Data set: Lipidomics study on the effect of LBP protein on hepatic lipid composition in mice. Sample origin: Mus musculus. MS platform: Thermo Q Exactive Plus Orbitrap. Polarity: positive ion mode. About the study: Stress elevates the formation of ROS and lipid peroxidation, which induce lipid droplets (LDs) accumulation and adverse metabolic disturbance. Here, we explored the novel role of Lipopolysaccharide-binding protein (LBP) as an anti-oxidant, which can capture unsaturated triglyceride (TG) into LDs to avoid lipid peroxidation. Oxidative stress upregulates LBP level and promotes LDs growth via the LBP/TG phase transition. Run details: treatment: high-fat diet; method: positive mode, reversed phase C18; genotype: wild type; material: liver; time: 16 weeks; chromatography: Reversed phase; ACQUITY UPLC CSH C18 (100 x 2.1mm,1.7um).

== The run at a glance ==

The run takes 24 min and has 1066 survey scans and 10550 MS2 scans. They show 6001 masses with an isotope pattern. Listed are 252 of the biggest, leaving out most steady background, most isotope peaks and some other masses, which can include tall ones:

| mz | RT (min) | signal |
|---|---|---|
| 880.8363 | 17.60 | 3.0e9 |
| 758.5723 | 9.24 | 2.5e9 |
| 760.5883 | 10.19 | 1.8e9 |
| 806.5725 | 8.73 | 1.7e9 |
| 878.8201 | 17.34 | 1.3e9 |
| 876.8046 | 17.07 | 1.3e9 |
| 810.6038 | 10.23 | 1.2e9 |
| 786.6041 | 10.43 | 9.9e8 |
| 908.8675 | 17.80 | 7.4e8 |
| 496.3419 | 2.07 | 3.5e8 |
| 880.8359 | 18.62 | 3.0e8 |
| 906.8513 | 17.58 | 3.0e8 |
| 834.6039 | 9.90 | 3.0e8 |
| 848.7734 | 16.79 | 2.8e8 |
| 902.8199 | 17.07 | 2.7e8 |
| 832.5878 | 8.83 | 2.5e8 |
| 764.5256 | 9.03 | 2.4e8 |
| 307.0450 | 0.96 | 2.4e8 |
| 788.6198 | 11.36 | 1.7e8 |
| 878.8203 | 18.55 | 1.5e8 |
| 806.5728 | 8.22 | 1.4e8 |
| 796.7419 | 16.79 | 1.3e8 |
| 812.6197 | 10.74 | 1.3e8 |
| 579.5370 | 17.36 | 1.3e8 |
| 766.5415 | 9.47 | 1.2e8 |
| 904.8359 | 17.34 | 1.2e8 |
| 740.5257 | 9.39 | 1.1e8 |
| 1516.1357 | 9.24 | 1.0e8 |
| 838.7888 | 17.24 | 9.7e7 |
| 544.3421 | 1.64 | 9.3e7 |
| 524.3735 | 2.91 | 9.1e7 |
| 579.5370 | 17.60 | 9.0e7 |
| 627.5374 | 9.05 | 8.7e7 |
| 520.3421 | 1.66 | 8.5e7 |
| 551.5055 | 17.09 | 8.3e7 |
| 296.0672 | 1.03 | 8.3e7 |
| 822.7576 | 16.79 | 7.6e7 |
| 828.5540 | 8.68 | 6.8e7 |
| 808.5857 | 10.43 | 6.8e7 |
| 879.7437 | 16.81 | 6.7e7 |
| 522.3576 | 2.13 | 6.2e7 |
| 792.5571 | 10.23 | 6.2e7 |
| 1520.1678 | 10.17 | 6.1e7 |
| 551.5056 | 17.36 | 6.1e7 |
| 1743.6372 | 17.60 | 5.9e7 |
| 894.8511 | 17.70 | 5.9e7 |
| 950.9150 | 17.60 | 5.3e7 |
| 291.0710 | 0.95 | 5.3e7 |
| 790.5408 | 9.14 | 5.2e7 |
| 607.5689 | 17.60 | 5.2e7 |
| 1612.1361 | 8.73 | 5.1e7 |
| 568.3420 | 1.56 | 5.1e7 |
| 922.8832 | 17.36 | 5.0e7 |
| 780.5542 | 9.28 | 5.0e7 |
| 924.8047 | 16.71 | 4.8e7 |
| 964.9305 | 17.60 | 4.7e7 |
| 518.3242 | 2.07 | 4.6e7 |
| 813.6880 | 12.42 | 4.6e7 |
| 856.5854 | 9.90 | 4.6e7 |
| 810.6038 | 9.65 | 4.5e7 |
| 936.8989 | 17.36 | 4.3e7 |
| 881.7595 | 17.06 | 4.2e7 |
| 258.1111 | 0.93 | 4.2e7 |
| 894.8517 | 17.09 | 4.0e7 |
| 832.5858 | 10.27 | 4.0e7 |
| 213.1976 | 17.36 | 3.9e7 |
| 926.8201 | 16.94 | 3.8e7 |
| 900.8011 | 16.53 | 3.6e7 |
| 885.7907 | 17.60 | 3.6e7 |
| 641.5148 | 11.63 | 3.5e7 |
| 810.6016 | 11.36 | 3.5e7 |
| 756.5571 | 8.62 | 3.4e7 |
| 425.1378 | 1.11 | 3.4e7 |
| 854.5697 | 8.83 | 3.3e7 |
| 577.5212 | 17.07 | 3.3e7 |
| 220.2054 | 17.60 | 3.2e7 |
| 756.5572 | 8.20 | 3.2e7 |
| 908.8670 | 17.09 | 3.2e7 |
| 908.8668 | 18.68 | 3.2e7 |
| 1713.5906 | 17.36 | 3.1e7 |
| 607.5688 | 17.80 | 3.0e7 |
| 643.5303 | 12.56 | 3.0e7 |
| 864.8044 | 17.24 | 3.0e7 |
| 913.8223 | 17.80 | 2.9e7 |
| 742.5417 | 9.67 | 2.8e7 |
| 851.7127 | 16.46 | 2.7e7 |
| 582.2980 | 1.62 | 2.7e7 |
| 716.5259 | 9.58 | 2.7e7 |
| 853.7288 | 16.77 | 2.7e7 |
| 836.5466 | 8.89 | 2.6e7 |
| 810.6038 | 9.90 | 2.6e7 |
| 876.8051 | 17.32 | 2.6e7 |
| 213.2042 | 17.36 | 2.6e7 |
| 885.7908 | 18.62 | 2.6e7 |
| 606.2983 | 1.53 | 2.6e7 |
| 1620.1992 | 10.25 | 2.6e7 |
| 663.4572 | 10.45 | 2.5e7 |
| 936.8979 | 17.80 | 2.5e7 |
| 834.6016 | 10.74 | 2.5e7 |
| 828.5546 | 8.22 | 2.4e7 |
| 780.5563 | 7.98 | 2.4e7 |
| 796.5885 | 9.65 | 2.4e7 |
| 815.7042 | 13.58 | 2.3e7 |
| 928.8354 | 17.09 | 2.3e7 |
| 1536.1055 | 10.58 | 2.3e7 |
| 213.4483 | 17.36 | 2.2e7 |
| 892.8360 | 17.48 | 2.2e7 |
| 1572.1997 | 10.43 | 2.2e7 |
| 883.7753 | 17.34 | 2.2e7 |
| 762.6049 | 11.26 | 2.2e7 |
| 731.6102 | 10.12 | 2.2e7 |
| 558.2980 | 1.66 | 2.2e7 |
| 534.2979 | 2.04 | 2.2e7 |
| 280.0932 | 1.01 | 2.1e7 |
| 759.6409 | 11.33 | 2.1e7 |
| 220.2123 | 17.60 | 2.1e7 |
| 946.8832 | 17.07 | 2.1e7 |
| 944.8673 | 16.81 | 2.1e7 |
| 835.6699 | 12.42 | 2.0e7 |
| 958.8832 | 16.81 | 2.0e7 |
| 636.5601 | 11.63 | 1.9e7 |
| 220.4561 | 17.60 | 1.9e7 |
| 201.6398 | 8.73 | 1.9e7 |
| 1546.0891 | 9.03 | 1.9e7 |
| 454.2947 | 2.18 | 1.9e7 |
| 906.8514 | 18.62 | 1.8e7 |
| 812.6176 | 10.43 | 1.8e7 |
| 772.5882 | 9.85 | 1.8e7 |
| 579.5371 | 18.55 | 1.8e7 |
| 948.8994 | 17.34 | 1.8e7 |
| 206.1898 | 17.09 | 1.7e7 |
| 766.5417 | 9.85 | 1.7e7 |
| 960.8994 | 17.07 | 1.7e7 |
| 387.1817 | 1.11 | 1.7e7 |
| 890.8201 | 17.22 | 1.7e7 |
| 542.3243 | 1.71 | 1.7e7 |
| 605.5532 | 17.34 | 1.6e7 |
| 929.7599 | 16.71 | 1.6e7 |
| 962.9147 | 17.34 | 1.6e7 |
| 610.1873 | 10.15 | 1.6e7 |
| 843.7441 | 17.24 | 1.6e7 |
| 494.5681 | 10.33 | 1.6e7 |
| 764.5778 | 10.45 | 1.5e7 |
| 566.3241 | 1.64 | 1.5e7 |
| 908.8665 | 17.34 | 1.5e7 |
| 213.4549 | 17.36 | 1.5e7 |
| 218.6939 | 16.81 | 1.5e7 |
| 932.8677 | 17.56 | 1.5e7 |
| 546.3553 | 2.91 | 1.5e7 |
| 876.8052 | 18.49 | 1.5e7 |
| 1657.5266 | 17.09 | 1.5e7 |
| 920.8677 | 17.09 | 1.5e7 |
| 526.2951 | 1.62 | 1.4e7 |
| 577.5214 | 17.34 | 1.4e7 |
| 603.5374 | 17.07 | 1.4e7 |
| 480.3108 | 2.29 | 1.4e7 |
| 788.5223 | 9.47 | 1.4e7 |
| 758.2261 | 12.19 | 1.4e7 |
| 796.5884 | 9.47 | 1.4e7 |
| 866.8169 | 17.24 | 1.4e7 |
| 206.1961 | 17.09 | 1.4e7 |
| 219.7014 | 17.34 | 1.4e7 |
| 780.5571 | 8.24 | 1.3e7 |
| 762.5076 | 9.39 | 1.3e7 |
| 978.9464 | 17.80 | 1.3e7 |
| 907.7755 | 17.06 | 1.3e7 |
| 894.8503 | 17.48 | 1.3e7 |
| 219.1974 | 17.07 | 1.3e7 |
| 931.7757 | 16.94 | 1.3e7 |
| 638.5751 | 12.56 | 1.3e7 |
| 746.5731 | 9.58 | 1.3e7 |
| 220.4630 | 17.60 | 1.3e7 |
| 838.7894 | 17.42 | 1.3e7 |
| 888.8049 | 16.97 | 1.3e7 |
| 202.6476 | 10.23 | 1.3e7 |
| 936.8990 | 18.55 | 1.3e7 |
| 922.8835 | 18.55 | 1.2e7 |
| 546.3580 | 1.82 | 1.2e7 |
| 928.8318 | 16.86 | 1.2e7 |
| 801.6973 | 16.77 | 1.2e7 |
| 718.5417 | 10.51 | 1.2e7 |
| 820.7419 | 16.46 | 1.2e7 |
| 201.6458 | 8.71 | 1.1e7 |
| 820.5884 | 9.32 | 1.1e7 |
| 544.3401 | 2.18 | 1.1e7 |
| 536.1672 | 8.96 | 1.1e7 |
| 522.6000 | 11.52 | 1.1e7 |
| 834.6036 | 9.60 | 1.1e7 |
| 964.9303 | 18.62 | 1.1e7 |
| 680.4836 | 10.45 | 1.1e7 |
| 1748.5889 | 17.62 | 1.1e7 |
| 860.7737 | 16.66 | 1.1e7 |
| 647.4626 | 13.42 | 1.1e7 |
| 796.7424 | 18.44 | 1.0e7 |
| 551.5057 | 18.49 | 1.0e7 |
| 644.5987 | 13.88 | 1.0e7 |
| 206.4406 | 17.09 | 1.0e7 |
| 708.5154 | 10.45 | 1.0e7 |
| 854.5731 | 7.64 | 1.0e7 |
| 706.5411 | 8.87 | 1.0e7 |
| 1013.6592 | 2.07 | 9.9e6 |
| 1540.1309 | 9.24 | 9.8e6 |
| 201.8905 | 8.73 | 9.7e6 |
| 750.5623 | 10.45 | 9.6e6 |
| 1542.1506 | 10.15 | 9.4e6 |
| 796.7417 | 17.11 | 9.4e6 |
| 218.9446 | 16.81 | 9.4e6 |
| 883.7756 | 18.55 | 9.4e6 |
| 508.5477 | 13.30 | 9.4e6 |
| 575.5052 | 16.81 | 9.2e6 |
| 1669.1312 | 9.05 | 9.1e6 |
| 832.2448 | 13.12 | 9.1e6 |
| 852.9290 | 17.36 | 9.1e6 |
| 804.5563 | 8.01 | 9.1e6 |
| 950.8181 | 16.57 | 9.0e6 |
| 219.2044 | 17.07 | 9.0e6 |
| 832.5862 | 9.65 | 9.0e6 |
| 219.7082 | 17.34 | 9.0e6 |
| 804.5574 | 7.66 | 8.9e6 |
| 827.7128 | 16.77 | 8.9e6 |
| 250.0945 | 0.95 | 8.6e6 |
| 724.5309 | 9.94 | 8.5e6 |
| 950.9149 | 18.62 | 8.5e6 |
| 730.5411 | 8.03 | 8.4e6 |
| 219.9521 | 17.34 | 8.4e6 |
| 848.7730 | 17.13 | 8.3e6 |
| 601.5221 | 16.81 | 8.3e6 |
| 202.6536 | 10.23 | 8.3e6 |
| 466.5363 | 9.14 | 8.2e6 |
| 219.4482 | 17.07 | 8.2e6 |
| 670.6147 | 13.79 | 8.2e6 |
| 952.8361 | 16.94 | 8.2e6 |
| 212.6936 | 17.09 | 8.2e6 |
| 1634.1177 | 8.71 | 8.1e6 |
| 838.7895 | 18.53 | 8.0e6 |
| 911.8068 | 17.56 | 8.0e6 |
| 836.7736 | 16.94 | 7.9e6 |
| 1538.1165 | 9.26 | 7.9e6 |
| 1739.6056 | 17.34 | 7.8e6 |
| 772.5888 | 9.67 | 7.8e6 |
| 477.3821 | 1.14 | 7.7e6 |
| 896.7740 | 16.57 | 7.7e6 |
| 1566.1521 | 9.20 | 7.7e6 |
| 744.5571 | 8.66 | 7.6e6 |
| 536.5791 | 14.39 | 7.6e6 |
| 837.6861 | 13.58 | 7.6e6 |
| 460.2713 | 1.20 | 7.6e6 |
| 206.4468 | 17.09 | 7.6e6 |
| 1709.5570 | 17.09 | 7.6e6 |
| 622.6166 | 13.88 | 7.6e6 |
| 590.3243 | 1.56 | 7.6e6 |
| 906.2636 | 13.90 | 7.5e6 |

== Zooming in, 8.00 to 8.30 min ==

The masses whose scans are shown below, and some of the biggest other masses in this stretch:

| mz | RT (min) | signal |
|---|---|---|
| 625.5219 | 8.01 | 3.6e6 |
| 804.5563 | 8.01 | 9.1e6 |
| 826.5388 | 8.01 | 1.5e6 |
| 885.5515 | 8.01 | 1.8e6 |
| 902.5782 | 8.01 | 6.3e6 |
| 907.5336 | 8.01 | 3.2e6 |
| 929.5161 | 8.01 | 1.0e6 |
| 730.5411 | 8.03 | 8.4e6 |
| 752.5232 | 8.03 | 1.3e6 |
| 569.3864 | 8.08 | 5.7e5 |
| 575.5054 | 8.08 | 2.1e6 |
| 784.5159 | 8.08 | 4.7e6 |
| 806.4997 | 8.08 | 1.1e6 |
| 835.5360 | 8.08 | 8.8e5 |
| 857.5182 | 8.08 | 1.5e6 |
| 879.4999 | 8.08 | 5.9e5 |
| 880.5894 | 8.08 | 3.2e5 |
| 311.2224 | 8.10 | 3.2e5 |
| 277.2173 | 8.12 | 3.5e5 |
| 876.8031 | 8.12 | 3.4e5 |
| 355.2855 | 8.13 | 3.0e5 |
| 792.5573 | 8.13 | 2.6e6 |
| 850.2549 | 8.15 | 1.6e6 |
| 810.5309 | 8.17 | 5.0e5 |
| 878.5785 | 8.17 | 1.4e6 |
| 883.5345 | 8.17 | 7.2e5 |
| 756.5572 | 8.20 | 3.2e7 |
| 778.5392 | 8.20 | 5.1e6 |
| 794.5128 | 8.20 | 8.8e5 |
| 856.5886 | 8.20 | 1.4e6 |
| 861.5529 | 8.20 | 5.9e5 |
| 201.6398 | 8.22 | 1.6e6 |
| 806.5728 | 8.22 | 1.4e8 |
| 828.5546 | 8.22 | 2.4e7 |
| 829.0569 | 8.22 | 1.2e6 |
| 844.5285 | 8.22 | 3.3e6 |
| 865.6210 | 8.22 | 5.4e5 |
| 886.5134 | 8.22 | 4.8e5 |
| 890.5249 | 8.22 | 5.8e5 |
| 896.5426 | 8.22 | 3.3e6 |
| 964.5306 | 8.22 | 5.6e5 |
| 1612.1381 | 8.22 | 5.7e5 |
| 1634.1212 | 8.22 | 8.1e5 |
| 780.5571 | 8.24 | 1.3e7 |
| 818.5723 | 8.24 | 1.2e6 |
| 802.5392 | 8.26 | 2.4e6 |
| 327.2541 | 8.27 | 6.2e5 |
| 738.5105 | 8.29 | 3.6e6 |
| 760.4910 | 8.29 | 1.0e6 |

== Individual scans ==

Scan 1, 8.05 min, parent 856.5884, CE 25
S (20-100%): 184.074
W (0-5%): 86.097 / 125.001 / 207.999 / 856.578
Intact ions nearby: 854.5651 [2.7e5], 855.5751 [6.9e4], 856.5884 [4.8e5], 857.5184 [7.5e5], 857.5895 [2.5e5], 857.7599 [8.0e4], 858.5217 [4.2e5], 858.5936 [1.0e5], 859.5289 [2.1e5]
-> [M+H]+ of PC 42:9, C50H82NO8P.
Annotated peaks: 86.097 C5H12N+ | 184.074 C5H15NO4P+

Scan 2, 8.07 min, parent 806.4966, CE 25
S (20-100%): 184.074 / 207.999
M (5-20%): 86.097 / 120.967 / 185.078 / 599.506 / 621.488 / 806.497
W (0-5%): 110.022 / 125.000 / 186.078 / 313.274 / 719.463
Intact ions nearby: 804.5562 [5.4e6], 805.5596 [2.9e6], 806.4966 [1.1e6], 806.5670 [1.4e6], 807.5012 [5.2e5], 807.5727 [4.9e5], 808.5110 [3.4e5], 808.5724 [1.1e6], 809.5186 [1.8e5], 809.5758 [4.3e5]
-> Ion formula C42H74NNaO10P+; adduct and structure open. This ion alone may not settle the call.
Annotated peaks: 86.097 C5H12N+ | 207.999 C3H8NNaO6P+ | 599.506 C37H68NaO4+ | 806.497 precursor

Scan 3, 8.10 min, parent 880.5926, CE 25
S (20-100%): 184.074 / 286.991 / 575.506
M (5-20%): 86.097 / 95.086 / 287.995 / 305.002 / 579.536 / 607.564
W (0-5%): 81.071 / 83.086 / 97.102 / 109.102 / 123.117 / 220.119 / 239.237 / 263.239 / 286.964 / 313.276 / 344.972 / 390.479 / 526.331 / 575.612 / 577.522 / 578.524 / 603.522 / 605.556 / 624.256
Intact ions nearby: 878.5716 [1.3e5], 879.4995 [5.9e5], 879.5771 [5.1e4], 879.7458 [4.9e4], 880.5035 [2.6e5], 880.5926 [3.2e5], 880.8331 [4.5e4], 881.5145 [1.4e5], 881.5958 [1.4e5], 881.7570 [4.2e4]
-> PC 44:11, C52H82NO8P, [M+H]+; phosphatidylcholine by its class-specific fragments. Only the total of carbons and double bonds is known.
Annotated peaks: 86.097 C5H12N+ | 95.086 C7H11+ | 184.074 C5H15NO4P+ | 313.276 C19H37O3+ | 575.506 C37H67O4+

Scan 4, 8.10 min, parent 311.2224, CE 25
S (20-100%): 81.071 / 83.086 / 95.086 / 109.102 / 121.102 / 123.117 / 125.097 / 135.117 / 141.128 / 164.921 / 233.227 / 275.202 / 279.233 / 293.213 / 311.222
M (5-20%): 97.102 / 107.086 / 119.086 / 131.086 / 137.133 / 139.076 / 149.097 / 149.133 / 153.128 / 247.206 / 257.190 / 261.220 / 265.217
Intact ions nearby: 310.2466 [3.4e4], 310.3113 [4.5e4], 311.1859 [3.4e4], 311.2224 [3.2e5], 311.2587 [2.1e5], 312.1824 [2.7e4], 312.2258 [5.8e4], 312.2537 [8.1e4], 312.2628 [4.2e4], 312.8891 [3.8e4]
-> Ion formula C18H31O4+; adduct and structure open.
Annotated peaks: 81.071 C6H9+ | 83.086 C6H11+ | 95.086 C7H11+ | 97.102 C7H13+ | 107.086 C8H11+ | 109.102 C8H13+ | 119.086 C9H11+ | 121.102 C9H13+ | 123.117 C9H15+ | 125.097 C8H13O+ | 131.086 C10H11+ | 135.117 C10H15+ | 137.133 C10H17+ | 139.076 C8H11O2+ | 141.128 C9H17O+ | 149.097 C10H13O+ | 149.133 C11H17+ | 153.128 C10H17O+ | 293.213 C18H29O3+ (loss of H2O) | 311.222 precursor

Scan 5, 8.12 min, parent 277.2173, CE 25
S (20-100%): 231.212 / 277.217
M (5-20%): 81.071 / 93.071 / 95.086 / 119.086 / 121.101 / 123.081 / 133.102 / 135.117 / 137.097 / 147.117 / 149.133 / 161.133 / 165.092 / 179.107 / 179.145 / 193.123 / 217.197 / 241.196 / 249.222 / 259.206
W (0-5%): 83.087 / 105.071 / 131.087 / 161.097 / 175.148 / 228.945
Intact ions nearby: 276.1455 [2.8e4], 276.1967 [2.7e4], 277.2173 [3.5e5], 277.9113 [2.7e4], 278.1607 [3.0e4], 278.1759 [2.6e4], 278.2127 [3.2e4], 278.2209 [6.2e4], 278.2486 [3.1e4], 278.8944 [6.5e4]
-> Ion formula C18H29O2+; adduct and structure open.
Annotated peaks: 81.071 C6H9+ | 83.087 C6H11+ | 93.071 C7H9+ | 95.086 C7H11+ | 105.071 C8H9+ | 119.086 C9H11+ | 121.101 C9H13+ | 123.081 C8H11O+ | 131.087 C10H11+ | 133.102 C10H13+ | 135.117 C10H15+ | 137.097 C9H13O+ | 147.117 C11H15+ | 149.133 C11H17+ | 161.097 C11H13O+ | 161.133 C12H17+ | 165.092 C10H13O2+ | 179.145 C12H19O+ (loss of C6H10O) | 193.123 C12H17O2+ (loss of C6H12) | 217.197 C16H25+ (loss of C2H4O2) | 231.212 C17H27+ (loss of CH2O2) | 277.217 precursor

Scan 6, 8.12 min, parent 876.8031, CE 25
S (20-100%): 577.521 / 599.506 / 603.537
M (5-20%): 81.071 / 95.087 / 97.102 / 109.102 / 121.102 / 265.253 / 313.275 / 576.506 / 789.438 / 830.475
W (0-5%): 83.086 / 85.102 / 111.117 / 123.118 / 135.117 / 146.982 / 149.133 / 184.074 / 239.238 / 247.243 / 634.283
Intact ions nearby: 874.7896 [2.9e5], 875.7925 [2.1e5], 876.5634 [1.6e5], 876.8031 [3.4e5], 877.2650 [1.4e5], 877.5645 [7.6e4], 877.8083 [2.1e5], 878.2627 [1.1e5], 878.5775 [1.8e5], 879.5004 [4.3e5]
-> Level 3: TG 52:2 | C55H102O6 | [M+NH4]+.
Annotated peaks: 81.071 C6H9+ | 83.086 C6H11+ | 95.087 C7H11+ | 97.102 C7H13+ | 109.102 C8H13+ | 121.102 C9H13+ | 135.117 C10H15+ | 239.238 C16H31O+ | 313.275 C19H37O3+

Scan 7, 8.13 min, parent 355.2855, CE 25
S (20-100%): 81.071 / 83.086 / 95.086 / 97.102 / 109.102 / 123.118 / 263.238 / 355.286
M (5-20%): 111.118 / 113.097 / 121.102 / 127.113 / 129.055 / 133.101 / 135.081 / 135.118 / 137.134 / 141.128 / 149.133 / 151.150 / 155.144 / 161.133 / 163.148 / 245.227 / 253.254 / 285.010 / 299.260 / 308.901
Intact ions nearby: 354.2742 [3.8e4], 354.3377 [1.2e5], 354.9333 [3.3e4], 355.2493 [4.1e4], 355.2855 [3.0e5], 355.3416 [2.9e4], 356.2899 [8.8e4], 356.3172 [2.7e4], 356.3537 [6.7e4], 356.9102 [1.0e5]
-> Ion formula C21H39O4+; adduct and structure open.
Annotated peaks: 81.071 C6H9+ | 83.086 C6H11+ | 95.086 C7H11+ | 97.102 C7H13+ | 109.102 C8H13+ | 111.118 C8H15+ | 113.097 C7H13O+ | 121.102 C9H13+ | 123.118 C9H15+ | 127.113 C8H15O+ | 129.055 C6H9O3+ | 133.101 C10H13+ | 135.081 C9H11O+ | 135.118 C10H15+ | 137.134 C10H17+ | 141.128 C9H17O+ | 151.150 C11H19+ | 155.144 C10H19O+ | 161.133 C12H17+ | 163.148 C12H19+ | 245.227 C18H29+ | 253.254 C17H33O+ | 263.238 C18H31O+ (loss of C3H8O3) | 299.260 C18H35O3+ (loss of C3H4O) | 355.286 precursor

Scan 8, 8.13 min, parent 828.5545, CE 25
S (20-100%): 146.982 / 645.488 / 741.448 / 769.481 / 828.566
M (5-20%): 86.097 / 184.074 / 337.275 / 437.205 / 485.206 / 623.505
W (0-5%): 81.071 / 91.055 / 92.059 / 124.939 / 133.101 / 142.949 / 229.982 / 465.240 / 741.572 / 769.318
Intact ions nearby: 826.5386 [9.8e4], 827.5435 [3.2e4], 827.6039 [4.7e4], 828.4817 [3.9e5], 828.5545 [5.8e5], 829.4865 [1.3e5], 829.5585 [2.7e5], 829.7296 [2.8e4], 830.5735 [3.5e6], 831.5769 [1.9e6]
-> C46H80NNaO8P+; most likely C46H80NO8P as [M+Na]+. No structure assigned.
Annotated peaks: 86.097 C5H12N+ | 146.982 C2H5NaO4P+ | 337.275 C19H38NaO3+ | 828.566 precursor

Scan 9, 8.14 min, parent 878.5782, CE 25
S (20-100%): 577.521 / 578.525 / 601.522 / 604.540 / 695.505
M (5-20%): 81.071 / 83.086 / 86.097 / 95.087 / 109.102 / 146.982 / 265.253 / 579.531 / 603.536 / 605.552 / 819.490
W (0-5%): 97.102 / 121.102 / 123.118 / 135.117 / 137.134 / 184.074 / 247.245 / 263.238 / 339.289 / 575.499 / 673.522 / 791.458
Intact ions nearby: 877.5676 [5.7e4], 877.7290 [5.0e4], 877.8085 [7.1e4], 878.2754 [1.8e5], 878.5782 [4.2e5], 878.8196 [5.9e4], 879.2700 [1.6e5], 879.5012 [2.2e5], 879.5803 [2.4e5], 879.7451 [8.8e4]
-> A weak lead: PI 36:3, C45H81O13P, [M+NH4]+.
Annotated peaks: 81.071 C6H9+ | 83.086 C6H11+ | 95.087 C7H11+ | 97.102 C7H13+ | 109.102 C8H13+ | 601.522 C39H69O4+ | 695.505 C40H72O7P+

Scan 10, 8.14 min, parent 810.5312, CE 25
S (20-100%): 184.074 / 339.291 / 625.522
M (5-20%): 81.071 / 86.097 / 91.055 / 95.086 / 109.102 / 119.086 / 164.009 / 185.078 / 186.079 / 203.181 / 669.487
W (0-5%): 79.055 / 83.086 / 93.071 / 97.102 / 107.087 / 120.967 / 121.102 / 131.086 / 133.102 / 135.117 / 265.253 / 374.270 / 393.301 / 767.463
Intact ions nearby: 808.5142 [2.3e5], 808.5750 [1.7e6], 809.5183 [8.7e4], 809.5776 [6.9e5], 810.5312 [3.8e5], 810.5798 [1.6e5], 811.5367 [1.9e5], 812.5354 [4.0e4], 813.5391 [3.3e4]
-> Fragments are those of a phosphatidylserine. Mass fits PS 38:5, C44H76NO10P, as [M+H]+.
Annotated peaks: 81.071 C6H9+ | 91.055 C7H7+ | 95.086 C7H11+ | 97.102 C7H13+ | 109.102 C8H13+ | 119.086 C9H11+ | 133.102 C10H13+ | 203.181 C15H23+ | 339.291 C21H39O3+

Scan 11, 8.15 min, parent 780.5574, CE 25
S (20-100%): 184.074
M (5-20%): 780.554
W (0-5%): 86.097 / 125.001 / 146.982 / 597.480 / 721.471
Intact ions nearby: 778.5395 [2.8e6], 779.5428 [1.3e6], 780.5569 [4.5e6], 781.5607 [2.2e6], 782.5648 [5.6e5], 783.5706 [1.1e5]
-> [M+H]+ of PC 36:5, C44H78NO8P (rule-based lipid annotation). Sum composition; the individual chains are not resolved.
Annotated peaks: 86.097 C5H12N+ | 184.074 C5H15NO4P+ | 780.554 precursor

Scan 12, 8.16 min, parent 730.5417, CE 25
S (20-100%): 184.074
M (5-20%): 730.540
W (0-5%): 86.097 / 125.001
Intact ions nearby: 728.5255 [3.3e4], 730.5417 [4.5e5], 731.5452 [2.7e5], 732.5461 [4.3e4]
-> Ion formula C40H77NO8P+; adduct and structure open.
Annotated peaks: 86.097 C5H12N+ | 184.074 C5H15NO4P+ | 730.540 precursor

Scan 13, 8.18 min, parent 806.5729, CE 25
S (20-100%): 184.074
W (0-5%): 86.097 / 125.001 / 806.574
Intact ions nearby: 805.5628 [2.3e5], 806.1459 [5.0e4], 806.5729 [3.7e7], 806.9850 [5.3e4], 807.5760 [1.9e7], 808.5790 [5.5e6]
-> Comes out with scan 8, and the two masses fit one molecule, C46H80NO8P, as [M+Na]+ there and [M+H]+ here. [M+H]+ of PC 38:6, C46H80NO8P.
Annotated peaks: 86.097 C5H12N+ | 184.074 C5H15NO4P+ | 806.574 precursor

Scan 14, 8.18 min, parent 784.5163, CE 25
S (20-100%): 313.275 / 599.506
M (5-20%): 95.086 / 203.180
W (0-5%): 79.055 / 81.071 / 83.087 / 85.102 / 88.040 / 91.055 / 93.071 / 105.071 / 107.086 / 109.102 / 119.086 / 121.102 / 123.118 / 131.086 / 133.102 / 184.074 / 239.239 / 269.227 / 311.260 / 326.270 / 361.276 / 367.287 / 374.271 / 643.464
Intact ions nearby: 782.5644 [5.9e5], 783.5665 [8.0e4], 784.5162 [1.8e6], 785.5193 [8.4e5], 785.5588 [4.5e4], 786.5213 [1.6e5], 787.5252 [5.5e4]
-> Level 3: PS 36:4 | C42H74NO10P | [M+H]+.
Annotated peaks: 81.071 C6H9+ | 91.055 C7H7+ | 95.086 C7H11+ | 119.086 C9H11+ | 133.102 C10H13+ | 203.180 C15H23+ | 239.239 C16H31O+ | 599.506 C39H67O4+

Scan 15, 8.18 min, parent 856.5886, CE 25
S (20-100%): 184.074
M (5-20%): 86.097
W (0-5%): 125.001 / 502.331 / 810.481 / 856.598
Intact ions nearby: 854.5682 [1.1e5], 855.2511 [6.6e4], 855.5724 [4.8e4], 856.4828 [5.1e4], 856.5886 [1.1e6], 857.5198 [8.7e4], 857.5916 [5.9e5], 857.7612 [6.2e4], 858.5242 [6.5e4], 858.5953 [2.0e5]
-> PC 42:9, C50H82NO8P, [M+H]+; phosphatidylcholine by its class-specific fragments. Only the total of carbons and double bonds is known.
Annotated peaks: 86.097 C5H12N+ | 184.074 C5H15NO4P+ | 856.598 precursor

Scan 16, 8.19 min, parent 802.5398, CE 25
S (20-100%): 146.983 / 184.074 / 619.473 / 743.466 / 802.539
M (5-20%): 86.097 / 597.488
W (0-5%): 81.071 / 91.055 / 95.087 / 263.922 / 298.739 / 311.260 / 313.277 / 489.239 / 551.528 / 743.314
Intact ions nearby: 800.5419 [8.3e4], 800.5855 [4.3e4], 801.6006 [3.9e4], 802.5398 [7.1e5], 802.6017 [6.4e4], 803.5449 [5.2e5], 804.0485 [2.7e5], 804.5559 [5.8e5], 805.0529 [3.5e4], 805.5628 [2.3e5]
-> Elutes with scan 11, and the two masses fit one molecule, C44H78NO8P, as [M+H]+ there and [M+Na]+ here. That would make the ion C44H78NNaO8P+.
Annotated peaks: 86.097 C5H12N+ | 146.983 C2H5NaO4P+ | 743.466 C41H69NaO8P+ (loss of C3H9N) | 802.539 precursor

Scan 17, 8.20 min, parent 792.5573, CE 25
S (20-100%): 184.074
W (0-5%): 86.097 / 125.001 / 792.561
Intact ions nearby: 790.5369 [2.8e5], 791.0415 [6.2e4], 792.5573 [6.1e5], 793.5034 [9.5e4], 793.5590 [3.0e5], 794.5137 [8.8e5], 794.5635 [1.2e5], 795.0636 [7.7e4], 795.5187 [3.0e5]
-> Tentative composition C45H79NO8P+.
Annotated peaks: 86.097 C5H12N+ | 184.074 C5H15NO4P+ | 792.561 precursor

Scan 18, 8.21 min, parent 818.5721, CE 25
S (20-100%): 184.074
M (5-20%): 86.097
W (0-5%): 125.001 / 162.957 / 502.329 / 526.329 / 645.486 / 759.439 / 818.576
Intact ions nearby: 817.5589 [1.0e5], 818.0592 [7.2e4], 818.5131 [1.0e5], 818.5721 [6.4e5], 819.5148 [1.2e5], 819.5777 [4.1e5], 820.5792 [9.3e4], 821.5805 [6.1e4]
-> Ion formula C47H81NO8P+; adduct and structure open. Likely class: Glycerophospholipids.
Annotated peaks: 86.097 C5H12N+ | 184.074 C5H15NO4P+ | 818.576 precursor

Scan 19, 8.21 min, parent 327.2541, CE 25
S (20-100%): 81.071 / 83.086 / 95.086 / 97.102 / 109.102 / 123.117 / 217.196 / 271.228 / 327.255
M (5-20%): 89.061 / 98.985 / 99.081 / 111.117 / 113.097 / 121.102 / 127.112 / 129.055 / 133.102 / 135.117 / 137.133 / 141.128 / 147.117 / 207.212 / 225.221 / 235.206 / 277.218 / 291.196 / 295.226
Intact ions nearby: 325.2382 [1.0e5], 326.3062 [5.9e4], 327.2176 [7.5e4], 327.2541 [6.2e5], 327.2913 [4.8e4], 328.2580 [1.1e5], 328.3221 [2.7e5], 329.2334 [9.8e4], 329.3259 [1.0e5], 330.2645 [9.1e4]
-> Ion formula C19H35O4+; adduct and structure open.
Annotated peaks: 81.071 C6H9+ | 83.086 C6H11+ | 95.086 C7H11+ | 97.102 C7H13+ | 99.081 C6H11O+ | 109.102 C8H13+ | 111.117 C8H15+ | 113.097 C7H13O+ | 121.102 C9H13+ | 123.117 C9H15+ | 127.112 C8H15O+ | 129.055 C6H9O3+ | 133.102 C10H13+ | 135.117 C10H15+ | 137.133 C10H17+ | 141.128 C9H17O+ | 147.117 C11H15+ | 207.212 C15H27+ | 217.196 C16H25+ | 271.228 C16H31O3+ (loss of C3H4O) | 277.218 C18H29O2+ | 327.255 precursor

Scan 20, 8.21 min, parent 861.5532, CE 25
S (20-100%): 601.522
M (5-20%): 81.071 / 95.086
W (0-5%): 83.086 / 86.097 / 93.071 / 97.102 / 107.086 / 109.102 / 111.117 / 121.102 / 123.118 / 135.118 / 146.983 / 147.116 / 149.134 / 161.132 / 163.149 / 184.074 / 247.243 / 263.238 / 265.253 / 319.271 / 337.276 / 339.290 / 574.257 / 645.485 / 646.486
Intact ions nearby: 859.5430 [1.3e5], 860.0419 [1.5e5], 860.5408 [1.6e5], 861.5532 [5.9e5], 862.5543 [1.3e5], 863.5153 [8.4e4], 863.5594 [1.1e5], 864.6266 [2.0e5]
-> Comes out with scan 9, and together they fit one molecule, C45H81O13P, as [M+NH4]+ there and [M+H]+ here. That would make the ion C45H82O13P+.
Annotated peaks: 81.071 C6H9+ | 95.086 C7H11+ | 121.102 C9H13+ | 263.238 C18H31O+ | 601.522 C39H69O4+

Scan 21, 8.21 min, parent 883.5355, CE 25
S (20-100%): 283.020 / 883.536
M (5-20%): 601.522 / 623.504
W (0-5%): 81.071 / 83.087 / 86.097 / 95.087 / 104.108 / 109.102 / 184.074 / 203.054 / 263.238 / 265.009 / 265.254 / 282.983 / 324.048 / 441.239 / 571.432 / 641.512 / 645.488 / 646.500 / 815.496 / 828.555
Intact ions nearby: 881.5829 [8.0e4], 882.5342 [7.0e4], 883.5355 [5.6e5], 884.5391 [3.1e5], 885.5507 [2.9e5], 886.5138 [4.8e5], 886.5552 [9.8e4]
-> Comes out with scan 9, and the two masses fit one molecule, C45H81O13P, as [M+NH4]+ there and [M+Na]+ here. That would make the ion C45H81NaO13P+.
Annotated peaks: 283.020 C6H13NaO9P+ | 883.536 precursor

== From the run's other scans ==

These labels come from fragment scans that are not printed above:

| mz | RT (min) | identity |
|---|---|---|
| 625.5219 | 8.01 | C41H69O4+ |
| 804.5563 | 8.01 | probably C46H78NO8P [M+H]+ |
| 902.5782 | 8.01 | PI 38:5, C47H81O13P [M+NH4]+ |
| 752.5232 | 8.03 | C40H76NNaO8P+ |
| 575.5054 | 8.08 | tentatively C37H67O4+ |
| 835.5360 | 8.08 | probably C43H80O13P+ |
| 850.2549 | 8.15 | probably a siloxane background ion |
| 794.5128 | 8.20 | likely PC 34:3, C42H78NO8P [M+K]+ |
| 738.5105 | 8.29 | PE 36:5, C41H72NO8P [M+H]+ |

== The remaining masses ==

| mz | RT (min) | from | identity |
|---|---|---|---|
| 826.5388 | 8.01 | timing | probably [M+Na]+ of the molecule that gives 804.5563 (C46H78NO8P) |
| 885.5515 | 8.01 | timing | probably [M+H]+ of the molecule that gives 902.5782 (PI 38:5) |
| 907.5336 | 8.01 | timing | probably [M+Na]+ of the molecule that gives 902.5782 (PI 38:5) |
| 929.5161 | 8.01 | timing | probably [M+2Na-H]+ of the molecule that gives 902.5782 (PI 38:5) |
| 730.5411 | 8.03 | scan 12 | C40H77NO8P+ |
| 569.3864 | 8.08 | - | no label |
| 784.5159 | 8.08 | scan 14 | PS 36:4, C42H74NO10P [M+H]+ |
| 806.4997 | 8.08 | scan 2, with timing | probably [M+Na]+ of the molecule that gives 784.5159 (PS 36:4) |
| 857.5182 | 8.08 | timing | probably [M+Na]+ of the molecule that gives 835.5360 (C43H79O13P) |
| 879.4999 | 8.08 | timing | probably [M+2Na-H]+ of the molecule that gives 835.5360 (C43H79O13P) |
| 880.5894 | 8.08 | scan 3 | PC 44:11, C52H82NO8P [M+H]+ |
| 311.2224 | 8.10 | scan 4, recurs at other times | C18H31O4+ (perhaps background, or a peak's tail) |
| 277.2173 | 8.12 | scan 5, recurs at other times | C18H29O2+ (perhaps background, or a peak's tail) |
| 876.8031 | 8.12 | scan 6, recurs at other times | TG 52:2, C55H102O6 [M+NH4]+ (perhaps background, or a peak's tail) |
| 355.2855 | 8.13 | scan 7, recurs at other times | C21H39O4+ (perhaps background, or a peak's tail) |
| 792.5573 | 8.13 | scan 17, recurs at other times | tentatively C45H79NO8P+ (perhaps background, or a peak's tail) |
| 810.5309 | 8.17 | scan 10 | PS 38:5, C44H76NO10P [M+H]+ |
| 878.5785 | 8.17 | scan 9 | tentatively PI 36:3, C45H81O13P [M+NH4]+ |
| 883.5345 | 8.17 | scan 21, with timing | probably [M+Na]+ of the molecule that gives 878.5785 (tentatively PI 36:3) |
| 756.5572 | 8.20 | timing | probably [M+H]+ of the molecule that gives 794.5128 (likely PC 34:3) |
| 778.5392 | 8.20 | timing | probably [M+Na]+ of the molecule that gives 794.5128 (likely PC 34:3) |
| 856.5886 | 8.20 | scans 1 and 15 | PC 42:9, C50H82NO8P [M+H]+ |
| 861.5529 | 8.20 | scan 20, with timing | probably [M+H]+ of the molecule that gives 878.5785 (tentatively PI 36:3) |
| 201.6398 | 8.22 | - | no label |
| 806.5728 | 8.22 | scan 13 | PC 38:6, C46H80NO8P [M+H]+ |
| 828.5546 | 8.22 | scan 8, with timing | probably [M+Na]+ of the molecule that gives 806.5728 (PC 38:6) |
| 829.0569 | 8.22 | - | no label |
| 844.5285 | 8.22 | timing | probably [M+K]+ of the molecule that gives 806.5728 (PC 38:6) |
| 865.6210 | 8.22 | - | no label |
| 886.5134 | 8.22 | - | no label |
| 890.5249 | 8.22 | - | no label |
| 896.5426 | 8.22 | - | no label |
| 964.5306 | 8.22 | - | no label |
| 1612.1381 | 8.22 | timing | probably [2M+H]+ of the molecule that gives 806.5728 (PC 38:6) |
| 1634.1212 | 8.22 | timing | probably [2M+Na]+ of the molecule that gives 806.5728 (PC 38:6) |
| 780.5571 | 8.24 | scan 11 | PC 36:5, C44H78NO8P [M+H]+ |
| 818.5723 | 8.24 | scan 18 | C47H81NO8P+ |
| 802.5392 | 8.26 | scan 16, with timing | probably [M+Na]+ of the molecule that gives 780.5571 (PC 36:5) |
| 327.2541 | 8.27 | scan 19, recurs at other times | C19H35O4+ (perhaps background, or a peak's tail) |
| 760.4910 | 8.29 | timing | probably [M+Na]+ of the molecule that gives 738.5105 (PE 36:5) |

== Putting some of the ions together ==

- At 8.01 min, 4 masses probably come from one molecule, PI 38:5 (C47H81O13P): 902.5782 [M+NH4]+, 885.5515 [M+H]+, 907.5336 [M+Na]+ and 929.5161 [M+2Na-H]+.
- At 8.01 min, 2 masses probably come from one molecule, C46H78NO8P: 804.5563 [M+H]+ and 826.5388 [M+Na]+.
- At 8.08 min, 2 masses probably come from one molecule, PS 36:4 (C42H74NO10P): 784.5159 [M+H]+ and 806.4997 [M+Na]+.
- At 8.08 min, 3 masses probably come from one molecule, C43H79O13P: 835.5360 [M+H]+, 857.5182 [M+Na]+ and 879.4999 [M+2Na-H]+.
- At 8.17 min, 3 masses probably come from one molecule, tentatively PI 36:3 (C45H81O13P): 878.5785 [M+NH4]+, 861.5529 [M+H]+ and 883.5345 [M+Na]+.
- At 8.20 min, 3 masses probably come from one molecule, likely PC 34:3 (C42H78NO8P): 794.5128 [M+K]+, 756.5572 [M+H]+ and 778.5392 [M+Na]+.
- At 8.22 min, 5 masses probably come from one molecule, PC 38:6 (C46H80NO8P): 806.5728 [M+H]+, 828.5546 [M+Na]+, 844.5285 [M+K]+, 1612.1381 [2M+H]+ and 1634.1212 [2M+Na]+.
- At 8.24 min, 2 masses probably come from one molecule, PC 36:5 (C44H78NO8P): 780.5571 [M+H]+ and 802.5392 [M+Na]+.
- At 8.29 min, 2 masses probably come from one molecule, PE 36:5 (C41H72NO8P): 738.5105 [M+H]+ and 760.4910 [M+Na]+.